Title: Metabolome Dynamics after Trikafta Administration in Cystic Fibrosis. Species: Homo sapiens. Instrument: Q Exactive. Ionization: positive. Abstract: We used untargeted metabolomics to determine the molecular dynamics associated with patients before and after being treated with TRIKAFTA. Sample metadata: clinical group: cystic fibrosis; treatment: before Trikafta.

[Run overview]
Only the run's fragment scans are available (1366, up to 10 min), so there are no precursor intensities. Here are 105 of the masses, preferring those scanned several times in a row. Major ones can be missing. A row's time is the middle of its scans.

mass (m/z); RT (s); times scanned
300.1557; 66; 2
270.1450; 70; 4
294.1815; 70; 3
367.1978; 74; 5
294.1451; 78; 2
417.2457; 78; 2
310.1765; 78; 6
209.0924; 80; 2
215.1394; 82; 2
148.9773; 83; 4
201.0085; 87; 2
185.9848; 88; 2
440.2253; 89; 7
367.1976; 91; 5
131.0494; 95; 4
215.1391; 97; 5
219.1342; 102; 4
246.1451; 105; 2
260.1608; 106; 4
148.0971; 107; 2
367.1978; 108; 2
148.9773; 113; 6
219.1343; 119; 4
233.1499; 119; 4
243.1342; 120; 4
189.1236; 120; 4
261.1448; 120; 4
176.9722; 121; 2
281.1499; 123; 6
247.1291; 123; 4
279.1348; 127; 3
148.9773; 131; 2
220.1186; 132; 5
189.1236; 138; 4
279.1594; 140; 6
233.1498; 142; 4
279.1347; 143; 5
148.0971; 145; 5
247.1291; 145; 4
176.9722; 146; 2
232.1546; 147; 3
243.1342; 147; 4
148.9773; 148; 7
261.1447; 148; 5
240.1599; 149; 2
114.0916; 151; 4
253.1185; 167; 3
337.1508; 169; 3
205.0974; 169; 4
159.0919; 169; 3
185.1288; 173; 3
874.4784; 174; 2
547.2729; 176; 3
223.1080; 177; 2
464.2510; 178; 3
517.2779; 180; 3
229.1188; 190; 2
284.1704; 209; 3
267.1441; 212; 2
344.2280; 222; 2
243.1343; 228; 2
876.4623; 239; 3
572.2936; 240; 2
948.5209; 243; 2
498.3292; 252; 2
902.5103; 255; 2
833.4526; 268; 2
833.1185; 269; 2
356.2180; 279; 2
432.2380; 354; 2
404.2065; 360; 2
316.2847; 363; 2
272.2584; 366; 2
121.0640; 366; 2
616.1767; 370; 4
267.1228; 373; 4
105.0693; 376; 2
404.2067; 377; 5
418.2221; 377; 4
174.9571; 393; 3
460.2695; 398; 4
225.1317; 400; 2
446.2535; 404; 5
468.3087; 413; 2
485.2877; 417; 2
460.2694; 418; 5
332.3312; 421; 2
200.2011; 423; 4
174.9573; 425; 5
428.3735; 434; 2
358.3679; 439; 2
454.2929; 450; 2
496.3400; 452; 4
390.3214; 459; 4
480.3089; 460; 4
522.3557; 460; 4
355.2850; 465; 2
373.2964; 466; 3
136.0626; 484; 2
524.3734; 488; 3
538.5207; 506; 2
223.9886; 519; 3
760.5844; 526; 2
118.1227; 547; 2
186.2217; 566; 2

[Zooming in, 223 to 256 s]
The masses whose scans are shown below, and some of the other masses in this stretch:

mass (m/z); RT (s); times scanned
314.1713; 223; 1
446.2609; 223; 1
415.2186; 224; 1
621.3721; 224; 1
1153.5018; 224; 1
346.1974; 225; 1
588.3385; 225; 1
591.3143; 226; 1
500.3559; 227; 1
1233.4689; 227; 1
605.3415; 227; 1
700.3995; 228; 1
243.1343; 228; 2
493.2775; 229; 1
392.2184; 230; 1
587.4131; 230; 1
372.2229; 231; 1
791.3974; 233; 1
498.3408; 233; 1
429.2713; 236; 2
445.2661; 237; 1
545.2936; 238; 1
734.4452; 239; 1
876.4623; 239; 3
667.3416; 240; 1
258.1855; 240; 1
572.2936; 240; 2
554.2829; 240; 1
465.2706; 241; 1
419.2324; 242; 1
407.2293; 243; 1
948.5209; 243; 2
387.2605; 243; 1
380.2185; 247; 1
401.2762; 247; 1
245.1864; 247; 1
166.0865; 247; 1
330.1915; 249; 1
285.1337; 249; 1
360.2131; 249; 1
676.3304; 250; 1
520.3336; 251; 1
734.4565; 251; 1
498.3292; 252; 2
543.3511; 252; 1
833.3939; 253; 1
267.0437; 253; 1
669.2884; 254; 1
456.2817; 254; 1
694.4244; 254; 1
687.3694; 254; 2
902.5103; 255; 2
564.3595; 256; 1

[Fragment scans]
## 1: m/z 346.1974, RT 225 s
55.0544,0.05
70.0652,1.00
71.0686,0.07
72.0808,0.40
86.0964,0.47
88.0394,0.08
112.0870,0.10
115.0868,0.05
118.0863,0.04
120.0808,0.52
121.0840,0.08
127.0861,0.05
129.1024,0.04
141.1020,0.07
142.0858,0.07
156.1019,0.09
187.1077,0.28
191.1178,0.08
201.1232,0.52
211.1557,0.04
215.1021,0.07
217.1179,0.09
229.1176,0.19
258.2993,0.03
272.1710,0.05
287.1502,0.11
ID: Ion C15H28N3O6+, likely [M+H]+ of C15H27N3O6; structure open.
Peaks:
- 229.1176: C10H17N2O4+ (C5H11NO2 lost)
- 217.1179: C9H17N2O4+ (C6H11NO2 lost)
- 215.1021: C9H15N2O4+ (C6H13NO2 lost)
- 201.1232: C9H17N2O3+ (C6H11NO3 lost)
- 187.1077: C8H15N2O3+ (C7H13NO3 lost)
- 156.1019: C8H14NO2+ (C7H14N2O4 lost)
- 142.0858: C7H12NO2+
- 141.1020: C7H13N2O+
- 127.0861: C6H11N2O+
- 120.0808: C8H10N+
- 115.0868: C5H11N2O+
- 112.0870: C5H10N3+
- 88.0394: C3H6NO2+
- 86.0964: C5H12N+
- 72.0808: C4H10N+
- 70.0652: C4H8N+
- 55.0544: C4H7+

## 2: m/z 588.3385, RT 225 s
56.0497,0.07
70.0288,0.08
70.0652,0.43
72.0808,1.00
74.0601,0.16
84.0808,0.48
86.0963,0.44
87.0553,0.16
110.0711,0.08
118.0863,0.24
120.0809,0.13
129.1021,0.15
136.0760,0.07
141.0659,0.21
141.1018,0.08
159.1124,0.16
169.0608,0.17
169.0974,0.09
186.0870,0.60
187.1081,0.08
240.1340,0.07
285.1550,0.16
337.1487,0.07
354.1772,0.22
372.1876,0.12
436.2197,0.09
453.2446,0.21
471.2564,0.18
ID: By mass alone: 169.0974 C8H13N2O2+, 169.0608 C7H9N2O3+, 141.0659 C6H9N2O2+, 136.0760 C8H10NO+, 129.1021 C6H13N2O+, 120.0809 C8H10N+, 118.0863 C5H12NO2+, 110.0711 C5H8N3+, 87.0553 C3H7N2O+, 86.0963 C5H12N+, 84.0808 C5H10N+, 74.0601 C3H8NO+, 72.0808 C4H10N+, 70.0652 C4H8N+, 70.0288 C3H4NO+, 56.0497 C3H6N+. Commonly read as 86.0963 (leucine or isoleucine immonium), 84.0808 (lysine or pipecolate immonium), 70.0652 (proline immonium), though other structures fit. Formula: undetermined. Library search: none.

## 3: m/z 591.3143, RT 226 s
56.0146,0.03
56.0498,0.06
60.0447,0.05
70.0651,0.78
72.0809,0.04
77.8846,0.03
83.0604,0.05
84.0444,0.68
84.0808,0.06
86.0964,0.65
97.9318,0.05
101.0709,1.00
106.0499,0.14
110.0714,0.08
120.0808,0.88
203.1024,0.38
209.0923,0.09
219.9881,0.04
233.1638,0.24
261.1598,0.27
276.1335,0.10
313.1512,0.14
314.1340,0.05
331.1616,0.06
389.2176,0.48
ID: Ion C28H43N6O8+, likely [M+H]+ of C28H42N6O8; structure open. Class: Polypeptides.
Peaks:
- 331.1616: C13H23N4O6+
- 314.1340: C13H20N3O6+
- 313.1512: C13H21N4O5+
- 276.1335: C14H18N3O3+
- 261.1598: C15H21N2O2+
- 233.1638: C12H19N5+•
- 209.0923: C10H13N2O3+
- 203.1024: C8H15N2O4+
- 120.0808: C8H10N+
- 110.0714: C5H8N3+
- 106.0499: C3H8NO3+
- 101.0709: C4H9N2O+
- 86.0964: C5H12N+
- 84.0808: C5H10N+
- 84.0444: C4H6NO+
- 83.0604: C4H7N2+
- 72.0809: C4H10N+
- 70.0651: C4H8N+
- 60.0447: C2H6NO+
- 56.0498: C3H6N+
Ranked candidates for C28H42N6O8 [M+H]+:
- 13% CC(C)CC(N)C(=O)NC(Cc1ccccc1)C(=O)NC(CCC(N)=O)C(=O)N1CCCC1C(=O)NC(CO)C(=O)O (in silico)
- 87% none of these

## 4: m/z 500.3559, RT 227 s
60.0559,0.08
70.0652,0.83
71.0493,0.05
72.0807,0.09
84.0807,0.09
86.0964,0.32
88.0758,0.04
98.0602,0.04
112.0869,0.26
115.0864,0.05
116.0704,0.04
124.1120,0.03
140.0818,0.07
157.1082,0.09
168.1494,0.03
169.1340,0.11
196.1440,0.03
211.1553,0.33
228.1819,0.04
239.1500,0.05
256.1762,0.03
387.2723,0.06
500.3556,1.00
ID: Ion C23H46N7O5+, likely [M+H]+ of C23H45N7O5; structure open.
Peaks:
- 500.3556: C23H46N7O5+ precursor
- 387.2723: C17H35N6O4+ (C6H11NO lost)
- 239.1500: C11H19N4O2+
- 228.1819: C10H22N5O+
- 211.1553: C10H19N4O+
- 169.1340: C9H17N2O+
- 157.1082: C6H13N4O+
- 140.0818: C6H10N3O+
- 124.1120: C8H14N+
- 116.0704: C5H10NO2+
- 115.0864: C5H11N2O+
- 112.0869: C5H10N3+
- 98.0602: C5H8NO+
- 88.0758: C4H10NO+
- 86.0964: C5H12N+
- 84.0807: C5H10N+
- 72.0807: C4H10N+
- 71.0493: C4H7O+
- 70.0652: C4H8N+

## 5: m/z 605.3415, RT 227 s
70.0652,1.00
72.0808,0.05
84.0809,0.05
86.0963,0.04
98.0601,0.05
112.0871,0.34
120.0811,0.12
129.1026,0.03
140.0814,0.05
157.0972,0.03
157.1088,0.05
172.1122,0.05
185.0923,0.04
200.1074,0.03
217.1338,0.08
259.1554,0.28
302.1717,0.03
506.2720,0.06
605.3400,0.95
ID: Ion C28H45N8O7+, likely [M+H]+ of C28H44N8O7; structure open. Class: Polypeptides.
Peaks:
- 605.3400: C28H45N8O7+ precursor
- 506.2720: C23H36N7O6+ (C5H9NO lost)
- 259.1554: C14H19N4O+
- 217.1338: C13H17N2O+
- 185.0923: C8H13N2O3+
- 172.1122: C12H14N+
- 157.1088: C6H13N4O+
- 140.0814: C6H10N3O+
- 120.0811: C8H10N+
- 112.0871: C5H10N3+
- 98.0601: C5H8NO+
- 86.0963: C5H12N+
- 84.0809: C5H10N+
- 72.0808: C4H10N+
- 70.0652: C4H8N+
Ranked candidates for C28H44N8O7 [M+H]+:
- 21% CC(C)C(NC(=O)C(CO)NC(=O)C1CCCN1C(=O)C(Cc1ccccc1)NC(=O)C(N)CCCNC(=N)N)C(=O)O (in silico)
- 79% none of these

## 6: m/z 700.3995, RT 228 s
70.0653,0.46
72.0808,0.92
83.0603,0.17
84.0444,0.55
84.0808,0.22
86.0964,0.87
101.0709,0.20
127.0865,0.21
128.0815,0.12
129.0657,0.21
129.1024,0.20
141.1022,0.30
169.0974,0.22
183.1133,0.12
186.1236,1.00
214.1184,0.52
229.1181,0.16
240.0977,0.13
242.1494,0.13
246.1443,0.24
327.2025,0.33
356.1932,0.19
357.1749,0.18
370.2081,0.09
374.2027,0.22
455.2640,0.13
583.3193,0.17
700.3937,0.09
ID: By mass alone: 169.0974 C8H13N2O2+, 141.1022 C7H13N2O+, 129.1024 C6H13N2O+, 129.0657 C5H9N2O2+, 128.0815 C5H10N3O+, 127.0865 C6H11N2O+, 101.0709 C4H9N2O+, 86.0964 C5H12N+, 84.0808 C5H10N+, 84.0444 C4H6NO+, 83.0603 C4H7N2+, 72.0808 C4H10N+, 70.0653 C4H8N+. Commonly read as 86.0964 (leucine or isoleucine immonium), 84.0808 (lysine or pipecolate immonium), 84.0444 (glutamate or glutamine fragment), though other structures fit. Formula: undetermined. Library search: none.

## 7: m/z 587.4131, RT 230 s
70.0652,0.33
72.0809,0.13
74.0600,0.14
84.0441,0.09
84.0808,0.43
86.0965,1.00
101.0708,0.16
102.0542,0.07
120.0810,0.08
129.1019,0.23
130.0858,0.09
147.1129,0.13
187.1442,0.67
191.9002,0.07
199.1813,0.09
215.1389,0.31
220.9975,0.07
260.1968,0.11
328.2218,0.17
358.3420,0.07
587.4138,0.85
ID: Ion C28H55N6O7+, likely [M+H]+ of C28H54N6O7; structure open. Class: Carboxylic acids and derivatives.
Peaks:
- 587.4138: C28H55N6O7+ precursor
- 358.3420: C20H44N3O2+
- 260.1968: C12H26N3O3+
- 215.1389: C10H19N2O3+
- 199.1813: C11H23N2O+
- 187.1442: C9H19N2O2+
- 147.1129: C6H15N2O2+
- 130.0858: C6H12NO2+
- 129.1019: C6H13N2O+
- 120.0810: C8H10N+
- 102.0542: C4H8NO2+
- 101.0708: C4H9N2O+
- 86.0965: C5H12N+
- 84.0808: C5H10N+
- 84.0441: C4H6NO+
- 74.0600: C3H8NO+
- 72.0809: C4H10N+
- 70.0652: C4H8N+

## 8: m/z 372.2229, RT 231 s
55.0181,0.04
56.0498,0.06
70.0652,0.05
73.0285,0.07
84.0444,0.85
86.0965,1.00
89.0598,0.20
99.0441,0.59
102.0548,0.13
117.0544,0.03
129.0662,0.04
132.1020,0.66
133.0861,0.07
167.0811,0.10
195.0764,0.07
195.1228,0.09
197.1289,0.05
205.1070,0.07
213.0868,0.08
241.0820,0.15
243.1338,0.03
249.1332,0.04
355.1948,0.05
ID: Candidate ion formulas, none certain: C15H34NO9+, score 0.63. Assuming C15H34NO9+: assigned ions: 195.1228 C8H19O5+, 133.0861 C6H13O3+, 99.0441 C5H7O2+, 89.0598 C4H9O2+, 73.0285 C3H5O2+, 55.0181 C3H3O+. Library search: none.

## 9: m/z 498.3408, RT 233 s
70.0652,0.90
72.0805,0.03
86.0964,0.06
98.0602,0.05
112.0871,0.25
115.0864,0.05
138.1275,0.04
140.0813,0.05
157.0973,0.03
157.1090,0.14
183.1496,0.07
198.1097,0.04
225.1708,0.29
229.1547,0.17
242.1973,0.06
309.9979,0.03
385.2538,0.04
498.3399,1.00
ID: Ion C23H44N7O5+, likely [M+H]+ of C23H43N7O5; structure open.
Peaks:
- 498.3399: C23H44N7O5+ precursor
- 242.1973: C11H24N5O+
- 229.1547: C11H21N2O3+
- 225.1708: C11H21N4O+
- 183.1496: C10H19N2O+
- 157.1090: C6H13N4O+
- 140.0813: C6H10N3O+
- 115.0864: C5H11N2O+
- 112.0871: C5H10N3+
- 98.0602: C5H8NO+
- 86.0964: C5H12N+
- 70.0652: C4H8N+

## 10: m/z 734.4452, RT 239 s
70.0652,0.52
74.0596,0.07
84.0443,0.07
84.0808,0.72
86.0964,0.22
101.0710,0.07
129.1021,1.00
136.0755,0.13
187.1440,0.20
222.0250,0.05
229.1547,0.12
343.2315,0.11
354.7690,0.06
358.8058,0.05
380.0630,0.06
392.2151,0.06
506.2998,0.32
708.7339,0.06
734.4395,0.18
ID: Ion C36H60N7O9+, likely [M+H]+ of C36H59N7O9; structure open.
Peaks:
- 734.4395: C36H60N7O9+ precursor
- 506.2998: C27H42N2O7+•
- 380.0630: C17H10N5O6+
- 343.2315: C14H29N7O3+•
- 229.1547: C11H21N2O3+
- 187.1440: C9H19N2O2+
- 136.0755: C8H10NO+
- 129.1021: C6H13N2O+
- 101.0710: C4H9N2O+
- 86.0964: C5H12N+
- 84.0808: C5H10N+
- 84.0443: C4H6NO+
- 74.0596: C3H8NO+
- 70.0652: C4H8N+

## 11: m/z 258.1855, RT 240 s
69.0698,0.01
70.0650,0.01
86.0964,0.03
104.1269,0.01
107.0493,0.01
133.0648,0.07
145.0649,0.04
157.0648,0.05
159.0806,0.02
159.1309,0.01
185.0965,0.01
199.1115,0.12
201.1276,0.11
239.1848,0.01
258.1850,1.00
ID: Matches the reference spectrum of Dextrorphan. Formula C17H23NO, ion [M+H]+, structure CN1CCC23CCCCC2C1Cc1ccc(O)cc13. Class: Alkaloids and derivatives > Morphinans.
Peaks:
- 258.1850: C17H24NO+ precursor
- 201.1276: C14H17O+ (C3H7N lost)
- 199.1115: C14H15O+ (C3H9N lost)
- 185.0965: C13H13O+ (C4H11N lost)
- 159.0806: C11H11O+ (C6H13N lost)
- 157.0648: C11H9O+ (C6H15N lost)
- 145.0649: C10H9O+ (C7H15N lost)
- 133.0648: C9H9O+ (C8H15N lost)
- 107.0493: C7H7O+ hydroxybenzyl

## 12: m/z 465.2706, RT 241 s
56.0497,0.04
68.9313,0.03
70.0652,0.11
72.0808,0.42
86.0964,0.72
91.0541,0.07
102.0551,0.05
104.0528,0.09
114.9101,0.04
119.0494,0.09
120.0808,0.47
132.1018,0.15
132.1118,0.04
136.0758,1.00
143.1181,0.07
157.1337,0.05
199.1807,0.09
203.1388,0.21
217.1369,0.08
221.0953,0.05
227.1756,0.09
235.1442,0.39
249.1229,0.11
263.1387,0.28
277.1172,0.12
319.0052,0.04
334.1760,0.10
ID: Ion C23H37N4O6+, likely [M+H]+ of C23H36N4O6; structure open.
Peaks:
- 334.1760: C17H24N3O4+ (C6H13NO2 lost)
- 277.1172: C14H17N2O4+ (C9H20N2O2 lost)
- 263.1387: C14H19N2O3+
- 249.1229: C13H17N2O3+
- 235.1442: C13H19N2O2+
- 227.1756: C12H23N2O2+
- 221.0953: C16H13O+
- 203.1388: C9H19N2O3+
- 199.1807: C11H23N2O+
- 157.1337: C8H17N2O+
- 143.1181: C7H15N2O+
- 136.0758: C8H10NO+
- 132.1018: C6H14NO2+
- 120.0808: C8H10N+
- 119.0494: C8H7O+
- 102.0551: C4H8NO2+
- 91.0541: C7H7+
- 86.0964: C5H12N+
- 72.0808: C4H10N+
- 70.0652: C4H8N+
- 56.0497: C3H6N+

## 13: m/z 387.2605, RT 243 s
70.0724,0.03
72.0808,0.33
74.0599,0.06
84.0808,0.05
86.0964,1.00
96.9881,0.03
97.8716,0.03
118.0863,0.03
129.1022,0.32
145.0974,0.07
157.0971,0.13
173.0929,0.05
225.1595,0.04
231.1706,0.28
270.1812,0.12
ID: Ion C18H35N4O5+, likely [M+H]+ of C18H34N4O5; structure open. Class: Polypeptides.
Peaks:
- 270.1812: C13H24N3O3+ (C5H11NO2 lost)
- 231.1706: C11H23N2O3+ (C7H12N2O2 lost)
- 225.1595: C12H21N2O2+ (C6H14N2O3 lost)
- 173.0929: C7H13N2O3+
- 157.0971: C7H13N2O2+
- 145.0974: C6H13N2O2+
- 129.1022: C6H13N2O+
- 86.0964: C5H12N+
- 84.0808: C5H10N+
- 74.0599: C3H8NO+
- 72.0808: C4H10N+

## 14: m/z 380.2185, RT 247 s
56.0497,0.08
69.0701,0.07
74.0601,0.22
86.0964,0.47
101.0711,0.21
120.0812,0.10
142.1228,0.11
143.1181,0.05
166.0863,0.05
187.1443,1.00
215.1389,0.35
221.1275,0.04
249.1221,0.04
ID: Ion C19H30N3O5+, likely [M+H]+ of C19H29N3O5; structure open.
Peaks:
- 221.1275: C12H17N2O2+ (C7H13NO3 lost)
- 215.1389: C10H19N2O3+ (C9H11NO2 lost)
- 187.1443: C9H19N2O2+ (C10H11NO3 lost)
- 166.0863: C9H12NO2+
- 143.1181: C7H15N2O+
- 142.1228: C8H16NO+
- 120.0812: C8H10N+
- 101.0711: C4H9N2O+
- 86.0964: C5H12N+
- 74.0601: C3H8NO+
- 69.0701: C5H9+
- 56.0497: C3H6N+
Ranked candidates for C19H29N3O5 [M+H]+:
- 44% Thr-Ile-Phe, CCC(C)C(NC(=O)C(N)C(C)O)C(=O)NC(Cc1ccccc1)C(=O)O
- 7% Thr-Leu-Phe, CC(C)CC(NC(=O)C(N)C(C)O)C(=O)NC(Cc1ccccc1)C(=O)O
- 49% none of these

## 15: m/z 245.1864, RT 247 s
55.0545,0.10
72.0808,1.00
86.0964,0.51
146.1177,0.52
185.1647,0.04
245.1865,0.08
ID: Ion C12H25N2O3+, likely [M+H]+ of C12H24N2O3; structure open. Class: Carboxylic acids and derivatives.
Peaks:
- 245.1865: C12H25N2O3+ precursor
- 146.1177: C7H16NO2+ (C5H9NO lost)
- 86.0964: C5H12N+ (C7H13NO3 lost)
- 72.0808: C4H10N+ (C8H15NO3 lost)
- 55.0545: C4H7+ (C8H18N2O3 lost)

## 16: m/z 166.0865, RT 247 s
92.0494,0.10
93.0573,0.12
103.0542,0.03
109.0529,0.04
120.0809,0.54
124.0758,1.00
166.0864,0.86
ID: The ion is C9H12NO2+. Class: Benzene and substituted derivatives. Possibly formed in the source.
Peaks:
- 166.0864: C9H12NO2+ precursor
- 124.0758: C7H10NO+ (C2H2O lost)
- 120.0809: C8H10N+ (CH2O2 lost)
- 93.0573: C6H7N+•
- 92.0494: C6H6N+ (C3H6O2 lost)

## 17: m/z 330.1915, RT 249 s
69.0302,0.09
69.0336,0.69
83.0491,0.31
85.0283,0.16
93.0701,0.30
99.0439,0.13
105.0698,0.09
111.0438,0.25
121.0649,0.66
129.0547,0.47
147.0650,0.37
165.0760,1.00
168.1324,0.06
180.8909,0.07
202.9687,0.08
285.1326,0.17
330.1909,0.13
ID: The ion is C16H28NO6+.
Peaks:
- 330.1909: C16H28NO6+ precursor
- 285.1326: C14H21O6+ (C2H7N lost)
- 165.0760: C6H13O5+ (C10H15NO lost)
- 147.0650: C6H11O4+ (C10H17NO2 lost)
- 129.0547: C6H9O3+
- 121.0649: C8H9O+
- 111.0438: C6H7O2+
- 105.0698: C8H9+
- 99.0439: C5H7O2+
- 93.0701: C7H9+
- 85.0283: C4H5O2+
- 83.0491: C5H7O+
- 69.0336: C4H5O+

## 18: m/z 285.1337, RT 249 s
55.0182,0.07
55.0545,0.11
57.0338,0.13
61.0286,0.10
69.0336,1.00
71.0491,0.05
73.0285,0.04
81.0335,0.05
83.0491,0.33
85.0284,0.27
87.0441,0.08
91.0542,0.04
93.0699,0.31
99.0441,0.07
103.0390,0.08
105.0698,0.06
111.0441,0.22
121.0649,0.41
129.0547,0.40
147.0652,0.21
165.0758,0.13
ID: The ion is C14H21O6+.
Peaks:
- 165.0758: C6H13O5+ (C8H8O lost)
- 147.0652: C6H11O4+ (C8H10O2 lost)
- 129.0547: C6H9O3+ (C8H12O3 lost)
- 121.0649: C8H9O+ (C6H12O5 lost)
- 111.0441: C6H7O2+ (C8H14O4 lost)
- 105.0698: C8H9+ (C6H12O6 lost)
- 103.0390: C4H7O3+ (C10H14O3 lost)
- 99.0441: C5H7O2+ (C9H14O4 lost)
- 93.0699: C7H9+ (C7H12O6 lost)
- 87.0441: C4H7O2+ (C10H14O4 lost)
- 85.0284: C4H5O2+
- 83.0491: C5H7O+
- 81.0335: C5H5O+
- 71.0491: C4H7O+
- 69.0336: C4H5O+
- 61.0286: C2H5O2+
- 57.0338: C3H5O+
- 55.0545: C4H7+
- 55.0182: C3H3O+

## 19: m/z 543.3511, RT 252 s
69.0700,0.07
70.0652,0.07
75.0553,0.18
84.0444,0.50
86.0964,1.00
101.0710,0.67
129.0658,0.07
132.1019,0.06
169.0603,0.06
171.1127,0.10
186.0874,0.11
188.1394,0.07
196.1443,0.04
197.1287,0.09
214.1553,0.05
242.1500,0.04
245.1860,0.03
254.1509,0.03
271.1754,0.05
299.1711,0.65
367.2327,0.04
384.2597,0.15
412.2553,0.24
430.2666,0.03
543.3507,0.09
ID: Ion C25H47N6O7+, likely [M+H]+ of C25H46N6O7; structure open.
Peaks:
- 543.3507: C25H47N6O7+ precursor
- 412.2553: C19H34N5O5+ (C6H13NO2 lost)
- 384.2597: C18H34N5O4+ (C7H13NO3 lost)
- 299.1711: C13H23N4O4+
- 271.1754: C12H23N4O3+
- 214.1553: C10H20N3O2+
- 197.1287: C10H17N2O2+
- 188.1394: C8H18N3O2+
- 186.0874: C7H12N3O3+
- 171.1127: C8H15N2O2+
- 169.0603: C7H9N2O3+
- 132.1019: C6H14NO2+
- 129.0658: C5H9N2O2+
- 101.0710: C4H9N2O+
- 86.0964: C5H12N+
- 84.0444: C4H6NO+
- 75.0553: C2H7N2O+
- 70.0652: C4H8N+
- 69.0700: C5H9+

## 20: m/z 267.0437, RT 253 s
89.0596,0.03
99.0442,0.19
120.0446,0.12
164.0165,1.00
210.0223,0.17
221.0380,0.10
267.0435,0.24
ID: Ion C11H11N2O4S+, likely [M+H]+ of C11H10N2O4S; structure open. Class: Carboxylic acids and derivatives.
Peaks:
- 267.0435: C11H11N2O4S+ precursor
- 221.0380: C10H9N2O2S+ (CH2O2 lost)
- 210.0223: C9H8NO3S+ (C2H3NO lost)
- 164.0165: C8H6NOS+ (C3H5NO3 lost)
- 120.0446: C7H6NO+ (C4H5NO3S lost)
- 99.0442: C5H7O2+ (C6H4N2O2S lost)

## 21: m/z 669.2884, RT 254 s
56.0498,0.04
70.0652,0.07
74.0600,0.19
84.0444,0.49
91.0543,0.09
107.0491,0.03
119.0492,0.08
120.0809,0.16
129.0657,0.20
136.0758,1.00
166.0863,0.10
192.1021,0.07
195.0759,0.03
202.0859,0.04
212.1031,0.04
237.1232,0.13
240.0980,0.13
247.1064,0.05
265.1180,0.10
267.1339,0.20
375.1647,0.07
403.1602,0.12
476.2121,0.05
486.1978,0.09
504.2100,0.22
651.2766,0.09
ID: Ion C32H41N6O10+, likely [M+H]+ of C32H40N6O10; structure open. Class: Polypeptides.
Peaks:
- 651.2766: C32H39N6O9+ (H2O lost)
- 504.2100: C23H30N5O8+ (C9H11NO2 lost)
- 486.1978: C23H28N5O7+ (C9H13NO3 lost)
- 375.1647: C17H27O9+
- 267.1339: C13H19N2O4+
- 265.1180: C13H17N2O4+
- 240.0980: C10H14N3O4+
- 237.1232: C12H17N2O3+
- 212.1031: C9H14N3O3+
- 192.1021: C11H14NO2+
- 166.0863: C9H12NO2+
- 136.0758: C8H10NO+
- 129.0657: C5H9N2O2+
- 120.0809: C8H10N+
- 119.0492: C8H7O+
- 91.0543: C7H7+
- 84.0444: C4H6NO+
- 74.0600: C3H8NO+
- 70.0652: C4H8N+
Ranked candidates for C32H40N6O10 [M+H]+:
- 17% CC(O)C(NC(=O)C(Cc1ccc(O)cc1)NC(=O)C(CCC(N)=O)NC(=O)C1CCC(=O)N1)C(=O)NC(Cc1ccccc1)C(=O)O (in silico)
- 3% NC(=O)CCC(NC(=O)C1CCC(=O)N1)C(=O)NC(Cc1ccc(O)cc1)C(=O)NC(CCO)C(=O)NC(Cc1ccccc1)C(=O)O (in silico)
- 80% none of these

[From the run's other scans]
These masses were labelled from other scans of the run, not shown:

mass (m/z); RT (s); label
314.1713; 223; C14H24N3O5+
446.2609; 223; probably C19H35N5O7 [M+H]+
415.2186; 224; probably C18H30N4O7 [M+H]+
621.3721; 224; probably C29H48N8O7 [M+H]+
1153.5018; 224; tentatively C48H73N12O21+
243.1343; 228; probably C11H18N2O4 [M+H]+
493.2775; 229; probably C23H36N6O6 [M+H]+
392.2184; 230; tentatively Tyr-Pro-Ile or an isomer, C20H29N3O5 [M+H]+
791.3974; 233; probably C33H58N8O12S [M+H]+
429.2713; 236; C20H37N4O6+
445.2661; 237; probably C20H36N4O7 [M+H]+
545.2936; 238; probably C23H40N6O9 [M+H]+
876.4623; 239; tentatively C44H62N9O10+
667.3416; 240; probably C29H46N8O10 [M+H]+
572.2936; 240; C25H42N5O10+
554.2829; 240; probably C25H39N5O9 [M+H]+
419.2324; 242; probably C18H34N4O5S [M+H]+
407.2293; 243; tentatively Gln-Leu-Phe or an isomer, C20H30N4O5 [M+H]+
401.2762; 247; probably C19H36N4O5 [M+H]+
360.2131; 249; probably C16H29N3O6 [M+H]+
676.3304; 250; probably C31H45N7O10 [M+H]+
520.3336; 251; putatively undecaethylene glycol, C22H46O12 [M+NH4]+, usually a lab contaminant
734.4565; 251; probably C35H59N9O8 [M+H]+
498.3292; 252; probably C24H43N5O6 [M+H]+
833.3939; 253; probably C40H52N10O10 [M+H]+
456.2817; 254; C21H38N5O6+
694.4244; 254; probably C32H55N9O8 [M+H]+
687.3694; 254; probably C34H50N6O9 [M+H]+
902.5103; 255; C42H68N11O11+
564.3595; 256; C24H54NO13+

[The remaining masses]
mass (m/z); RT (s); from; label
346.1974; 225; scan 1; probably C15H27N3O6 [M+H]+
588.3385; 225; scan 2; unknown
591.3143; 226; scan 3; probably C28H42N6O8 [M+H]+
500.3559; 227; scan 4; probably C23H45N7O5 [M+H]+
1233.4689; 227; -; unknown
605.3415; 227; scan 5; probably C28H44N8O7 [M+H]+
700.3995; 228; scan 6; unknown
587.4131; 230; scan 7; probably C28H54N6O7 [M+H]+
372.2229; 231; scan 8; unknown
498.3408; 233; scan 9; probably C23H43N7O5 [M+H]+
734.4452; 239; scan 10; probably C36H59N7O9 [M+H]+
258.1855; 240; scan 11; putatively Dextrorphan, C17H23NO [M+H]+
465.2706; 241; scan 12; probably C23H36N4O6 [M+H]+
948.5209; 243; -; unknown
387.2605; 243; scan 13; probably C18H34N4O5 [M+H]+
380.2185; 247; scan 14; probably C19H29N3O5 [M+H]+
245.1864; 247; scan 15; probably C12H24N2O3 [M+H]+
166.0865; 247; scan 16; C9H12NO2+
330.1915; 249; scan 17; C16H28NO6+
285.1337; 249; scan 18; C14H21O6+
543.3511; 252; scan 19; probably C25H46N6O7 [M+H]+
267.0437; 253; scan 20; probably C11H10N2O4S [M+H]+
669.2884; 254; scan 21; probably C32H40N6O10 [M+H]+